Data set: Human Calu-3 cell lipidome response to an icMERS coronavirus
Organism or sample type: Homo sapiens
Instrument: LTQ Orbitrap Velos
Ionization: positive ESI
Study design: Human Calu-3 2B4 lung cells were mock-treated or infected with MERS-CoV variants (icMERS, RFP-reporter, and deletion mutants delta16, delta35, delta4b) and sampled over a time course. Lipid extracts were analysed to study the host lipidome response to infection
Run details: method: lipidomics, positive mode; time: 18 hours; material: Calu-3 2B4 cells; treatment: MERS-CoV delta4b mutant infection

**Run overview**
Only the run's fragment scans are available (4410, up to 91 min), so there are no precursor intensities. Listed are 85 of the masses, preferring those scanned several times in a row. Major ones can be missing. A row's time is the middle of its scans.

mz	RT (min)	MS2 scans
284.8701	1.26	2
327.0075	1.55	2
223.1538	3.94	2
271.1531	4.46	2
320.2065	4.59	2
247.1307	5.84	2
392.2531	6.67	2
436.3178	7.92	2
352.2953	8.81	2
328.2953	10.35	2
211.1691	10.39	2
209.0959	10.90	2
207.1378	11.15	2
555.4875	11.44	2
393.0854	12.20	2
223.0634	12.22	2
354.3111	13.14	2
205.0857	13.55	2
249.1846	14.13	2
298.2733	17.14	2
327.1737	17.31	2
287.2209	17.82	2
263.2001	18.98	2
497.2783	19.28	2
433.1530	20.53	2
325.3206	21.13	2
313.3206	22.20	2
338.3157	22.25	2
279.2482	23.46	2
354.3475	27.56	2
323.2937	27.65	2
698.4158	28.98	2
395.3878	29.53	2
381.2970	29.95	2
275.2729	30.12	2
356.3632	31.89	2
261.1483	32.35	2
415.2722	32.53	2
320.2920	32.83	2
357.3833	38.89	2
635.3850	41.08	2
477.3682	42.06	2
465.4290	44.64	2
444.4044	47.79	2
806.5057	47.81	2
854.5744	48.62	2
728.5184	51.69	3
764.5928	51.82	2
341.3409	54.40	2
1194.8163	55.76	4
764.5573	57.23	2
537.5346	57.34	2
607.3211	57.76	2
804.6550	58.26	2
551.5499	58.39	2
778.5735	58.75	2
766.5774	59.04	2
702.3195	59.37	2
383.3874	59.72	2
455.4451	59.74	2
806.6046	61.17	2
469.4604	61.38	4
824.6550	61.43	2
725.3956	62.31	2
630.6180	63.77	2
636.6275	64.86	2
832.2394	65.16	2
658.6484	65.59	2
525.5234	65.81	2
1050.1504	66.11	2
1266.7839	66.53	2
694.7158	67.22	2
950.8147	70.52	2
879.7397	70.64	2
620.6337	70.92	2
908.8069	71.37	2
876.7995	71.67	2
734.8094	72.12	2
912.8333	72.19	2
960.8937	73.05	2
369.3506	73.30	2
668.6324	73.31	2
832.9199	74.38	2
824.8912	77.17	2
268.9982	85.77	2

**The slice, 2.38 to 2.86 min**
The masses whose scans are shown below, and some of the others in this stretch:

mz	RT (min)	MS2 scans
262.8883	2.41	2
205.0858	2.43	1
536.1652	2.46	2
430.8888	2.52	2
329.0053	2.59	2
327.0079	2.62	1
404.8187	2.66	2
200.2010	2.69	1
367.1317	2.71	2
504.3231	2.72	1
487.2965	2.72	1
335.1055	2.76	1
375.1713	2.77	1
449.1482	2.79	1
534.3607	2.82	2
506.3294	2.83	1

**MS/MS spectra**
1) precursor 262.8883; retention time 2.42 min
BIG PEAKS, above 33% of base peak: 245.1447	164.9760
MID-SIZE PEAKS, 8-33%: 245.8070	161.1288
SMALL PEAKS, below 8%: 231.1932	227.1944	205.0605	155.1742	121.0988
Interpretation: Likely inorganic or metal-containing ion. This scan alone may not settle the call. Confidence 0.78.

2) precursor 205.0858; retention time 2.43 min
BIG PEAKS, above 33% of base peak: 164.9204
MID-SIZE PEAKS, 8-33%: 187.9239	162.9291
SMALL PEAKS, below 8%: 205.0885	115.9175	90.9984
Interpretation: Likely inorganic or metal-containing ion. Confidence 0.80.

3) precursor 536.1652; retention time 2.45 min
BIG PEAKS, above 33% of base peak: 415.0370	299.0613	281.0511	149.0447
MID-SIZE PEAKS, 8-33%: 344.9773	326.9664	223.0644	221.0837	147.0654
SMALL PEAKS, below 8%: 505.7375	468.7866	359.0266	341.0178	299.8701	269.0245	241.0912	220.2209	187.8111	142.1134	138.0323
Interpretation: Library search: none. Formula: undetermined. Small ions: 149.0447 C5H9O5+, 147.0654 C6H11O4+.

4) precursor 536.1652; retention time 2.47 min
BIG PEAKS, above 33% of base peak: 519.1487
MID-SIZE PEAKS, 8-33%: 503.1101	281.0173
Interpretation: Likely siloxane background ion. This scan alone may not settle the call. Confidence 0.93.

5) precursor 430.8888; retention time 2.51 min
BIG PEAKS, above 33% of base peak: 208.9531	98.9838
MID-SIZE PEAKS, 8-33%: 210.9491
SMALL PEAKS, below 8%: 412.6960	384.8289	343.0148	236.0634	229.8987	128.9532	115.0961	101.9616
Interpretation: Likely inorganic or metal-containing ion. Confidence 0.80.

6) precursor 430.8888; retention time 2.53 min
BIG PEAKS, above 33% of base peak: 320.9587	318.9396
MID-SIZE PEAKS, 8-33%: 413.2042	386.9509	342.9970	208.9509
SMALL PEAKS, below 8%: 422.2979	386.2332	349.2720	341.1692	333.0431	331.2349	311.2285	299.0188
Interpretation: Likely inorganic or metal-containing ion. This scan alone may not settle the call. Confidence 0.78.

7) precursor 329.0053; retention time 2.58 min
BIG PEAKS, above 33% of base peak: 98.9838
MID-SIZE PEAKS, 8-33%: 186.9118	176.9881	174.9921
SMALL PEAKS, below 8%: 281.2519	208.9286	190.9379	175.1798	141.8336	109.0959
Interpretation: Likely inorganic or metal-containing ion. Confidence 0.80.

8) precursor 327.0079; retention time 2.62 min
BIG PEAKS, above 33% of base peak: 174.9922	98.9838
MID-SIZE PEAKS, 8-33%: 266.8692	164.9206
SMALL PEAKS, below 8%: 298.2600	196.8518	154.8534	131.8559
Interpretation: Tentative composition C9H19Cl3O4P+. Confidence 0.57.
Possible structures for C9H18Cl3O4P [M+H]+ (probability):
0.20 Tris(1-chloro-2-propyl)phosphate, CC(CCl)OP(=O)(OC(C)CCl)OC(C)CCl
0.80 not listed

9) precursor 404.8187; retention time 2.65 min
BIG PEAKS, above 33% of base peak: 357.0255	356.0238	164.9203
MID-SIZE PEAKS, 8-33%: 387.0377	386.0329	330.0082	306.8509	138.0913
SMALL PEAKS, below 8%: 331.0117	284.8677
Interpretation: Likely inorganic or metal-containing ion. This scan alone may not settle the call. Confidence 0.78.

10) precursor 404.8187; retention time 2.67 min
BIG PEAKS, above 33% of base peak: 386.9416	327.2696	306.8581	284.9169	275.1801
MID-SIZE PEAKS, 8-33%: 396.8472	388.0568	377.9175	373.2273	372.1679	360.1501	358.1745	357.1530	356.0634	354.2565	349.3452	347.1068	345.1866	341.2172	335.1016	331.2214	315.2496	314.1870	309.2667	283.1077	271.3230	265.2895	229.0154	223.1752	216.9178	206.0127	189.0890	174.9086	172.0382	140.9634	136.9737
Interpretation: Likely inorganic or metal-containing ion. This scan alone may not settle the call. Confidence 0.78.

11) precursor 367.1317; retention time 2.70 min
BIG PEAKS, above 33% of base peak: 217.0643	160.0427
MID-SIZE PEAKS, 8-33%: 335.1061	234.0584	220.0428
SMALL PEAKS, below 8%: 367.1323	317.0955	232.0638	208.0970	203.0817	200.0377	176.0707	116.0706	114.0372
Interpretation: Likely COC(=O)C(NC(=O)Cc1ccccc1)C1NC(C(=O)O)C(C)(C)S1 (C17H22N2O5S, [M+H]+). Confidence 0.72.
Possible structures for C17H22N2O5S [M+H]+ (probability):
0.72 COC(=O)C(NC(=O)Cc1ccccc1)C1NC(C(=O)O)C(C)(C)S1
0.28 not listed
Annotated peaks:
114.0372 = C5H8NS+
116.0706 = C5H10NO2+
160.0427 = C6H10NO2S+ (piece *C1NC(C(=O)O)C(C)(C)S1)
176.0707 = C10H10NO2+
200.0377 = C8H10NO3S+
203.0817 = C11H11N2O2+
208.0970 = C11H14NO3+ (piece *C(NC(=O)Cc1ccccc1)C(=O)OC)
220.0428 = C11H10NO2S+
232.0638 = C9H14NO4S+ (piece *C(C(=O)OC)C1NC(C(=O)O)C(C)(C)S1)
234.0584 = C12H12NO2S+
317.0955 = C16H17N2O3S+
335.1061 = C16H19N2O4S+
367.1323 = precursor

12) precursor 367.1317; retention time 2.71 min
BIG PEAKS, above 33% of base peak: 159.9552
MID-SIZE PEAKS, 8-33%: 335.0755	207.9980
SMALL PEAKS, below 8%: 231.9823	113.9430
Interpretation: Ion formula C17H23N2O5S+; adduct and structure open. This scan alone may not settle the call. Some main peaks are unassigned, so the spectrum may be mixed.

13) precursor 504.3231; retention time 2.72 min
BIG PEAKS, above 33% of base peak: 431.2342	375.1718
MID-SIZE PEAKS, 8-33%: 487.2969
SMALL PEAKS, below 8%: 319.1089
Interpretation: Tentative composition C29H47NO4P+. Confidence 0.59.
Possible structures for C29H43O4P [M+NH4]+ (probability):
0.47 CC(C)(C)c1cc2c(c(C(C)(C)C)c1)OP(=O)(O)Oc1c(cc(C(C)(C)C)cc1C(C)(C)C)C2
0.53 not listed
Annotated peaks:
319.1089 = C17H20O4P+
375.1718 = C21H28O4P+
431.2342 = C25H36O4P+
487.2969 = C29H44O4P+

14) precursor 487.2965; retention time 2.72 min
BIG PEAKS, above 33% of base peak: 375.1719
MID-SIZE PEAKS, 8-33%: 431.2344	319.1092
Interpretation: Tentatively CC(C)(C)c1cc2c(c(C(C)(C)C)c1)OP(=O)(O)Oc1c(cc(C(C)(C)C)cc1C(C)(C)C)C2 (C29H43O4P, [M+H]+). Confidence 0.54. Class: Organic phosphoric acids and derivatives.
Possible structures for C29H43O4P [M+H]+ (probability):
0.54 CC(C)(C)c1cc2c(c(C(C)(C)C)c1)OP(=O)(O)Oc1c(cc(C(C)(C)C)cc1C(C)(C)C)C2
0.04 CC(C)(C)c1ccc2c(C(C)(C)C)c1Cc1c(C(C)(C)C)ccc(c1C(C)(C)C)OP(=O)(O)O2
0.04 COP1(=O)Oc2c(cc(C(C)(C)C)cc2C(C)(C)C)-c2cc(C(C)(C)C)cc(C(C)(C)C)c2O1
0.04 CC(C)(C)c1cc2c(c(C(C)(C)C)c1)Cc1c(cc(C(C)(C)C)cc1C(C)(C)C)OP(=O)(O)O2
0.34 not listed
Annotated peaks:
319.1092 = C17H20O4P+
375.1719 = C21H28O4P+
431.2344 = C25H36O4P+

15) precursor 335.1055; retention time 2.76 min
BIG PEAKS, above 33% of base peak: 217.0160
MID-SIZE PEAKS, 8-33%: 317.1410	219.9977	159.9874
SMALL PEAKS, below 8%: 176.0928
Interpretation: Tentative composition C16H19N2O4S+. This scan alone may not settle the call. Some main peaks are unassigned, so the spectrum may be mixed.

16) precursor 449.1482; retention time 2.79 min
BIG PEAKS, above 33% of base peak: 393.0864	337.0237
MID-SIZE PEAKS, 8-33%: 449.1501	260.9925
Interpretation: Tentative composition C19H31O8P2+. This scan alone may not settle the call. Confidence 0.71.
Possible structures for C19H30O8P2 [M+H]+ (probability):
0.32 CC(C)(C)c1ccc(OP2(=O)OCC3(COP(=O)(O)OC3)CO2)c(C(C)(C)C)c1
0.68 not listed
Annotated peaks:
260.9925 = C5H11O8P2+
337.0237 = C11H15O8P2+
393.0864 = C15H23O8P2+
449.1501 = precursor

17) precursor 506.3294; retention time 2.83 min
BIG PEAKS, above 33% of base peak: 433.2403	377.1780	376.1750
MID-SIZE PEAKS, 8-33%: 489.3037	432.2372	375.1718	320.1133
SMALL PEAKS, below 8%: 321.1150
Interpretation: Tentative composition C29H47NO4P+. What was isolated is the M+2 isotope of that ion.

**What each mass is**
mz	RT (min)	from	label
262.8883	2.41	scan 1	probably an inorganic or metal-containing ion
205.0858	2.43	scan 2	probably an inorganic or metal-containing ion
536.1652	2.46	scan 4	probably a siloxane background ion
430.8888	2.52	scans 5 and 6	probably an inorganic or metal-containing ion
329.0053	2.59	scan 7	probably an inorganic or metal-containing ion
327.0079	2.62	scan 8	tentatively C9H19Cl3O4P+
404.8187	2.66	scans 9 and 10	probably an inorganic or metal-containing ion
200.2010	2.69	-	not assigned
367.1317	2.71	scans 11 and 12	likely COC(=O)C(NC(=O)Cc1ccccc1)C1NC(C(=O)O)C(C)(C)S1, C17H22N2O5S [M+H]+
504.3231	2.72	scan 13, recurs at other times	tentatively C29H47NO4P+ (perhaps background, or a peak's tail)
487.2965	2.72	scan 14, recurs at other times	tentatively CC(C)(C)c1cc2c(c(C(C)(C)C)c1)OP(=O)(O)Oc1c(cc(C(C)(C)C)cc1C(C)(C)C)C2, C29H43O4P [M+H]+, usually a lab contaminant (perhaps background, or a peak's tail)
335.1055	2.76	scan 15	tentatively C16H19N2O4S+ (the spectrum may be mixed)
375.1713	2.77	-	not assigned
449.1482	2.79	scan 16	tentatively C19H31O8P2+
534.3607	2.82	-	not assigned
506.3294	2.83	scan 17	perhaps an isotope peak of C29H47NO4P+